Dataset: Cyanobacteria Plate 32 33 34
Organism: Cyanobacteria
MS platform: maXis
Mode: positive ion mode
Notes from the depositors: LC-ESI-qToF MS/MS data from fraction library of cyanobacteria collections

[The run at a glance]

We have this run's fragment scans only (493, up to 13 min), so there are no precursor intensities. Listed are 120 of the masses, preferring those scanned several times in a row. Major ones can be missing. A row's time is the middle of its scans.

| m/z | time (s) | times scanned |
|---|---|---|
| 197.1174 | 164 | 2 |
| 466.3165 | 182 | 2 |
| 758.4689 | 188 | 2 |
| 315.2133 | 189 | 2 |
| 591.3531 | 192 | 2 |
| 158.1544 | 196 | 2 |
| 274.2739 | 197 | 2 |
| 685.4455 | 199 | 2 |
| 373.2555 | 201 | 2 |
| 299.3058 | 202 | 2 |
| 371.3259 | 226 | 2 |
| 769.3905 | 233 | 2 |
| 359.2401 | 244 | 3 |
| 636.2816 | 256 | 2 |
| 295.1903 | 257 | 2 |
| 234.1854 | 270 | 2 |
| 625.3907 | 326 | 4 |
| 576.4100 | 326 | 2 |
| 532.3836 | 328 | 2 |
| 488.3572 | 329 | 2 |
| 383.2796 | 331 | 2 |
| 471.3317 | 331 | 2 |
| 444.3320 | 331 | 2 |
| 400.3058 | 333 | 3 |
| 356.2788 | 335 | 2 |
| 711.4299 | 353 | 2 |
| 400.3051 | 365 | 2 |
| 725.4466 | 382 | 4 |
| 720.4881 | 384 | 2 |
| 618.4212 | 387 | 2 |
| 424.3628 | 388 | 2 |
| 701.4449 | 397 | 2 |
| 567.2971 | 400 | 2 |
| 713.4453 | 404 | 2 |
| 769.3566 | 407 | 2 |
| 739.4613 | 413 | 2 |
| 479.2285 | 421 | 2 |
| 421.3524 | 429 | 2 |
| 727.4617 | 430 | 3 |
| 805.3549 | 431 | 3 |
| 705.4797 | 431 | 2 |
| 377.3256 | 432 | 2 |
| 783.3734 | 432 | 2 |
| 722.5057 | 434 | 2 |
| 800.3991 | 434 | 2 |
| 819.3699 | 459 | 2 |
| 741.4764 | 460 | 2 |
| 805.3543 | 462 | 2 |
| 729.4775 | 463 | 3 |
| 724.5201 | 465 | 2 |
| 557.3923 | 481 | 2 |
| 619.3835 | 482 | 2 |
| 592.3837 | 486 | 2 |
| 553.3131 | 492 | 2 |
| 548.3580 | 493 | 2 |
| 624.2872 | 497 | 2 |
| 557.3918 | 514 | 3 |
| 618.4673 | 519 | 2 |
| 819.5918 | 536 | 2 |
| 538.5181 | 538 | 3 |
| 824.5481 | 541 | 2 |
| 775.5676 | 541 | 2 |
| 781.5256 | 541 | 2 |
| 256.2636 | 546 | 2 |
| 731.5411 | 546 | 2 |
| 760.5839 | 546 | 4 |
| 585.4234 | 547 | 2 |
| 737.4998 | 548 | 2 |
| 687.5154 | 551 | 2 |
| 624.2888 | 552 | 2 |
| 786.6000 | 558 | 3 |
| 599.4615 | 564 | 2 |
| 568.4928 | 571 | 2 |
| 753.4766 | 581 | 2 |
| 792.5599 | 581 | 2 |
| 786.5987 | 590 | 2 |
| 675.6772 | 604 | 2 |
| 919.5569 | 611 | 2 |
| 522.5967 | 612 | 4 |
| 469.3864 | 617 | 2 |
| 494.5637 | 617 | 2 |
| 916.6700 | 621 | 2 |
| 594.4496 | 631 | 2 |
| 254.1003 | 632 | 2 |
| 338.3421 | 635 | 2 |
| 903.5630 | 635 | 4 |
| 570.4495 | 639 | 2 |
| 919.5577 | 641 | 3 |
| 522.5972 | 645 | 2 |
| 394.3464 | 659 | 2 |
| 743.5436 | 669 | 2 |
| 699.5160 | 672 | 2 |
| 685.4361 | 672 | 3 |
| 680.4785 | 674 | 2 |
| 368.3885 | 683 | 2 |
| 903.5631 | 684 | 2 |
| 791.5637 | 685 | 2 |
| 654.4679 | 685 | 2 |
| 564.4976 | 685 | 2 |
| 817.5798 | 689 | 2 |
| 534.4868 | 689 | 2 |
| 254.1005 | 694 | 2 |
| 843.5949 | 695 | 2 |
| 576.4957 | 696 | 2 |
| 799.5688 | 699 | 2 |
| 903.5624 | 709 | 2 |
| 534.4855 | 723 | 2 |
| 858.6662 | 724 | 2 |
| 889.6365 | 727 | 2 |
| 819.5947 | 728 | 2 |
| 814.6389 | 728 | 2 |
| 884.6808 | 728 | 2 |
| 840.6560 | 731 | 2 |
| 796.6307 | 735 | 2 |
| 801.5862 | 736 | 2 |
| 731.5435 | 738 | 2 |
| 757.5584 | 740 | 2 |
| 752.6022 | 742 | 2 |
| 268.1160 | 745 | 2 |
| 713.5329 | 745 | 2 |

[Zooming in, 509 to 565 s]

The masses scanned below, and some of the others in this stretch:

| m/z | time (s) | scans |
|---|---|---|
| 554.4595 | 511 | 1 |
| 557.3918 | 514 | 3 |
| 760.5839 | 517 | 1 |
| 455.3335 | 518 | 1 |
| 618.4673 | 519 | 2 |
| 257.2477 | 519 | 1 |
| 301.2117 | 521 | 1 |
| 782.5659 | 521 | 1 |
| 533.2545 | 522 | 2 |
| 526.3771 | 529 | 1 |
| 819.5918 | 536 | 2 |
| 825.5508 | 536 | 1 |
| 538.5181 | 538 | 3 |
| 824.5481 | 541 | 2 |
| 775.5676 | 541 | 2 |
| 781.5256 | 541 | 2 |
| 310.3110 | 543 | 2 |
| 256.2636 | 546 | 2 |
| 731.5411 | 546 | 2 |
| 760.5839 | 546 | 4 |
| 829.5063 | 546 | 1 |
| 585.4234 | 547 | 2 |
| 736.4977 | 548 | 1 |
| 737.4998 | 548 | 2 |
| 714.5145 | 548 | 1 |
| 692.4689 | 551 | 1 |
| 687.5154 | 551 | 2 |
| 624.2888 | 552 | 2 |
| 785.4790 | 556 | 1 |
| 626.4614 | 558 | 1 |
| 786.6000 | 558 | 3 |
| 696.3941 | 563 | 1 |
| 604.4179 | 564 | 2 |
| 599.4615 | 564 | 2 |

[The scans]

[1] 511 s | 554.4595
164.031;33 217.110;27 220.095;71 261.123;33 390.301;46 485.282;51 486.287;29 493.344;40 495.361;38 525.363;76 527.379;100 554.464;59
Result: Tentative composition C29H64NO8+. This scan alone may not settle the call. Some main peaks are unassigned, so the spectrum may be mixed.

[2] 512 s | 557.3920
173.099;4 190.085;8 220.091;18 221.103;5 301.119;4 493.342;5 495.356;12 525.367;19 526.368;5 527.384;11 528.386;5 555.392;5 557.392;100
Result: Likely formula C31H54N2O5 ([M+Na]+, ion C31H54N2NaO5+). Confidence 0.82.
Peak assignments: 190.085 C9H13NNaO2+; 525.367 C30H50N2NaO4+ (CH4O lost); 527.384 C30H52N2NaO4+ (CH2O lost); 557.392 precursor
Possible structures for C31H54N2O5 [M+Na]+ (probability): CCCCCCCCCC(C)=CC(CC=CCCC(=O)N(C)C(COC)C(=O)N1CCCC1C(C)=O)OC 0.15; not listed 0.85

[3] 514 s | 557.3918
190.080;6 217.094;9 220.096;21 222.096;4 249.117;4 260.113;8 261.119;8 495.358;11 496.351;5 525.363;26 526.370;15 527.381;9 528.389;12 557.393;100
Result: Likely formula C31H54N2O5 ([M+Na]+, ion C31H54N2NaO5+). Confidence 0.97.
Peak assignments: 217.094 C10H14N2NaO2+; 260.113 C12H17N2NaO3+•; 261.119 C12H18N2NaO3+; 496.351 C30H49NaO4+•; 525.363 C30H50N2NaO4+ (CH4O lost); 527.381 C30H52N2NaO4+ (CH2O lost); 528.389 C30H53N2NaO4+•; 557.393 precursor
Possible structures for C31H54N2O5 [M+Na]+ (probability): CCCCCCCCCC(C)=CC(CC=CCCC(=O)N(C)C(COC)C(=O)N1CCCC1C(C)=O)OC 0.33; not listed 0.67

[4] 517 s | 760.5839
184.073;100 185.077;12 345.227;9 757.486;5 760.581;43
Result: Likely formula C42H82NO8P ([M+H]+, ion C42H83NO8P+). Confidence 0.93.
Peak assignments: 184.073 C5H15NO4P+; 760.581 precursor

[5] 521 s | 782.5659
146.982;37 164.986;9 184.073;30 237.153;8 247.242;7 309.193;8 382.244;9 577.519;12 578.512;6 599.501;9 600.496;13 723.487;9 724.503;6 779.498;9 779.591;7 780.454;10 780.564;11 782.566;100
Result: Appears at about the same time as scan 4, and the two masses fit one molecule, C42H82NO8P, as [M+H]+ there and [M+Na]+ here. Probably PC 34:1, C42H82NO8P, as [M+Na]+. Confidence 0.77.
Peak assignments: 146.982 C2H5NaO4P+; 237.153 C17H19N+•; 247.242 C18H31+; 600.496 C36H67NNaO4+; 782.566 precursor

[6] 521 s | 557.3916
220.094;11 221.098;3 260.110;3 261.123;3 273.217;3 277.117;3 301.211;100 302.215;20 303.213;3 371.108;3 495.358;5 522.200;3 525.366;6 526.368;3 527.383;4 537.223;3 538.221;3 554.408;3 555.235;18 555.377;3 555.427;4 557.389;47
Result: Likely formula C31H54N2O5 ([M+Na]+, ion C31H54N2NaO5+). This scan alone may not settle the call. Confidence 0.90.
Peak assignments: 220.094 C10H15NNaO3+; 525.366 C30H50N2NaO4+ (CH4O lost); 527.383 C30H52N2NaO4+ (CH2O lost); 557.389 precursor
Possible structures for C31H54N2O5 [M+Na]+ (probability): CCCCCCCCCC(C)=CC(CC=CCCC(=O)N(C)C(COC)C(=O)N1CCCC1C(C)=O)OC 0.30; not listed 0.70

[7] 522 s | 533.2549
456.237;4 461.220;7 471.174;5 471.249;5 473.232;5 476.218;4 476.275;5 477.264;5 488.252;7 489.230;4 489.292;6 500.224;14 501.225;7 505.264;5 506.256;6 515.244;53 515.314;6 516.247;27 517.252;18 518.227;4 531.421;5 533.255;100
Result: Tentative composition C33H33N4O3+. Confidence 0.60.
Peak assignments: 461.220 C31H29N2O2+ (C2H4N2O lost); 473.232 C31H29N4O+ (C2H4O2 lost); 477.264 C31H33N4O+ (C2O2 lost); 489.230 C31H29N4O2+ (C2H4O lost); 500.224 C32H28N4O2+•; 515.244 C33H31N4O2+ (H2O lost); 533.255 precursor

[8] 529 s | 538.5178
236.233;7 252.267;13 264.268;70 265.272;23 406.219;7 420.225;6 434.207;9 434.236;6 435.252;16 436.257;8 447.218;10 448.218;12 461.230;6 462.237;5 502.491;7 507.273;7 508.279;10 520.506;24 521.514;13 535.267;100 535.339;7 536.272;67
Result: Tentative composition C34H68NO3+. Some main peaks are unassigned, so the spectrum may be mixed.

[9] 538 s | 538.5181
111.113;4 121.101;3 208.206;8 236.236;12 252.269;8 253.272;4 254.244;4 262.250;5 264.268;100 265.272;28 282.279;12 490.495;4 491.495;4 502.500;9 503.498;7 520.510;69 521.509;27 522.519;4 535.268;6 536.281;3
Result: The fragments point to ceramide: Cer 18:1;O2/16:0, C34H67NO3, [M+H]+.
Peak assignments: 208.206 C14H26N+; 236.236 C16H30N+; 252.269 C17H34N+; 264.268 C18H34N+; 282.279 C18H36NO+; 502.500 C34H64NO+ (2 H2O lost); 520.510 C34H66NO2+ (H2O lost)

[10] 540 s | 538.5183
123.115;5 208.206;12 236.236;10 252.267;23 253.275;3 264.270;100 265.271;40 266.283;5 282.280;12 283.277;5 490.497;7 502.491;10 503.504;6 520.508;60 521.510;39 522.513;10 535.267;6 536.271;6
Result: Fragments are those of a ceramide. Mass fits Cer 18:1;O2/16:0, C34H67NO3, as [M+H]+.
Peak assignments: 208.206 C14H26N+; 236.236 C16H30N+; 252.267 C17H34N+; 264.270 C18H34N+; 266.283 C18H36N+; 282.280 C18H36NO+; 490.497 C33H64NO+ (CH4O2 lost); 520.508 C34H66NO2+ (H2O lost)

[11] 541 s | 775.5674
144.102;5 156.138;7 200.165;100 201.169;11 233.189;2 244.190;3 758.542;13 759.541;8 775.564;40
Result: Precursor loses NH3 to 758.542. Low-mass fragments fit 144.102 C7H14NO2+.

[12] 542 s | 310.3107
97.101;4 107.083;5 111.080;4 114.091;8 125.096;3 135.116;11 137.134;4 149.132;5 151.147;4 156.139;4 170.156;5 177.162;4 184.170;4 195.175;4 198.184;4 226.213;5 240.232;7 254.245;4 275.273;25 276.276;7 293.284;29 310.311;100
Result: Probably FA 20:1 amide, C20H39NO, as [M+H]+. Confidence 0.75.
Peak assignments: 97.101 C7H13+; 111.080 C7H11O+; 114.091 C6H12NO+; 125.096 C8H13O+; 135.116 C10H15+; 149.132 C11H17+; 156.139 C9H18NO+; 184.170 C11H22NO+; 195.175 C13H23O+; 198.184 C12H24NO+; 240.232 C15H30NO+ (C5H10 lost); 275.273 C20H35+ (H2O + NH3 lost); 293.284 C20H37O+ (NH3 lost); 310.311 precursor

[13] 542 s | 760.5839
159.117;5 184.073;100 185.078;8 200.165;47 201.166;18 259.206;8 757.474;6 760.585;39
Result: Lipid: PC 34:1 (C42H82NO8P, [M+H]+).
Peak assignments: 159.117 C12H15+; 184.073 C5H15NO4P+; 200.165 C11H22NO2+; 259.206 C18H27O+; 760.585 precursor

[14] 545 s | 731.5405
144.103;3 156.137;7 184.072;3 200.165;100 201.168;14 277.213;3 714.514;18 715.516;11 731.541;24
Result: Ranked ion formulas (unconfirmed): C43H75N2O5S+ 0.09. Precursor loses NH3 to 714.514.

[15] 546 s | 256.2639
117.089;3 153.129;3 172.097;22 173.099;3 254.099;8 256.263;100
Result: Tentative composition C16H34NO+.

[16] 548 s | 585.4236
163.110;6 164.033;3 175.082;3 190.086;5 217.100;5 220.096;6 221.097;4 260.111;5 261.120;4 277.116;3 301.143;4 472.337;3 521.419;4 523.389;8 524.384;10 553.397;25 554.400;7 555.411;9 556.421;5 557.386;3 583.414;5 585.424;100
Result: Precursor loses CH2O to 555.411, CH4O to 553.397.

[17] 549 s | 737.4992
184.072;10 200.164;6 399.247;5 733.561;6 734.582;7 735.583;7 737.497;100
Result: Tentative composition C41H71NO8P+. What was isolated is the M+1 isotope of that ion.

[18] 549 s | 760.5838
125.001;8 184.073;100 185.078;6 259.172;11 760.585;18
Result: Likely formula C42H82NO8P ([M+H]+, ion C42H83NO8P+). Confidence 0.96. Likely class: Glycerophospholipids.
Peak assignments: 184.073 C5H15NO4P+; 760.585 precursor

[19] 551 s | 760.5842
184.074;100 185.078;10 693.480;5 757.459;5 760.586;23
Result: Likely formula C42H82NO8P ([M+H]+, ion C42H83NO8P+). Confidence 0.93. Likely class: Glycerophospholipids.
Peak assignments: 184.074 C5H15NO4P+; 760.586 precursor

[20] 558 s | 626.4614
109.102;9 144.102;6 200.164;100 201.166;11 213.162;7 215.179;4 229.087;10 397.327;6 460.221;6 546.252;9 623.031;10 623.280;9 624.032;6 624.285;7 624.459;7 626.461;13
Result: Low-mass fragments fit 144.102 C7H14NO2+, 109.102 C8H13+.

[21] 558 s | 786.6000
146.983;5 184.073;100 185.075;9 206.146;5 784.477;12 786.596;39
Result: The ion is C44H85NO8P+. Confidence 1.00.
Peak assignments: 146.983 C4H4O4P+; 184.073 C5H15NO4P+; 786.596 precursor

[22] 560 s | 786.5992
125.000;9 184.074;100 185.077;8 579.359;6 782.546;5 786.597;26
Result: Level 3: PC 36:2 | C44H84NO8P | [M+H]+.
Peak assignments: 125.000 C2H6O4P+; 184.074 C5H15NO4P+; 786.597 precursor

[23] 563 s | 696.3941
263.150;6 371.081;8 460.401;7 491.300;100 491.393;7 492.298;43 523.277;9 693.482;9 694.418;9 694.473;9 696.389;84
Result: Ranked ion formulas (unconfirmed): C36H58NO12+ 0.10.

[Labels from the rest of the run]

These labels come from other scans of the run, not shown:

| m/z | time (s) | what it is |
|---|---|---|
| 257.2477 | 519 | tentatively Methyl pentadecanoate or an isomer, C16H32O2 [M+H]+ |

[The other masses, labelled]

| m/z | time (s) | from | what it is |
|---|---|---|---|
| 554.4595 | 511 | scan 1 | tentatively C29H64NO8+ (the spectrum may be mixed) |
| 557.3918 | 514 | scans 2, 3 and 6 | probably C31H54N2O5 [M+Na]+ |
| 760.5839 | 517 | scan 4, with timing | probably [M+H]+ of the molecule that gives 782.5659 (likely PC 34:1) |
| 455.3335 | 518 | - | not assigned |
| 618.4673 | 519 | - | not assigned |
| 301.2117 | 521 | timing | probably [M+2Na-H]+ of the molecule that gives 257.2477 (tentatively Methyl pentadecanoate or an isomer) |
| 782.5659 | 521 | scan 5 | likely PC 34:1, C42H82NO8P [M+Na]+ |
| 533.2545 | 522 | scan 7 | tentatively C33H33N4O3+ |
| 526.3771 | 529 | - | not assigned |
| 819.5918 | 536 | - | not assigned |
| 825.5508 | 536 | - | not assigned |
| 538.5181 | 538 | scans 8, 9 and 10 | Cer 18:1;O2/16:0, C34H67NO3 [M+H]+ |
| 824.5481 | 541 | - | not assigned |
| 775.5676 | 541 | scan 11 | not assigned |
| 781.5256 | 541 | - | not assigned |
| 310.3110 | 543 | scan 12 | likely FA 20:1 amide, C20H39NO [M+H]+, usually a lab contaminant |
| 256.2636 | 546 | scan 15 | tentatively C16H34NO+ |
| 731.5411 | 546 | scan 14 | not assigned |
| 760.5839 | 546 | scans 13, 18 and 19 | PC 34:1, C42H82NO8P [M+H]+ |
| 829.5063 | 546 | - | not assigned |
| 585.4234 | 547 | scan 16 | not assigned |
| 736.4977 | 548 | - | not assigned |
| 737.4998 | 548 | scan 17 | perhaps an isotope peak of C41H71NO8P+ |
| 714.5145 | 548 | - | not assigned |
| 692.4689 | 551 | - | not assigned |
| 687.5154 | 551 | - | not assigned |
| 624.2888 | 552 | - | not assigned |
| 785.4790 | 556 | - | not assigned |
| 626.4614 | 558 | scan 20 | not assigned |
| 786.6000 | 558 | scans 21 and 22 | PC 36:2, C44H84NO8P [M+H]+ |
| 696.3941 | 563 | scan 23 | not assigned |
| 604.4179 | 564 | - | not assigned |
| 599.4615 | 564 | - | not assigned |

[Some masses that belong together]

- At 519 s, 2 masses probably come from one molecule, tentatively Methyl pentadecanoate or an isomer (C16H32O2): 257.2477 [M+H]+ and 301.2117 [M+2Na-H]+.
- At 521 s, 2 masses probably come from one molecule, likely PC 34:1 (C42H82NO8P): 782.5659 [M+Na]+ and 760.5839 [M+H]+.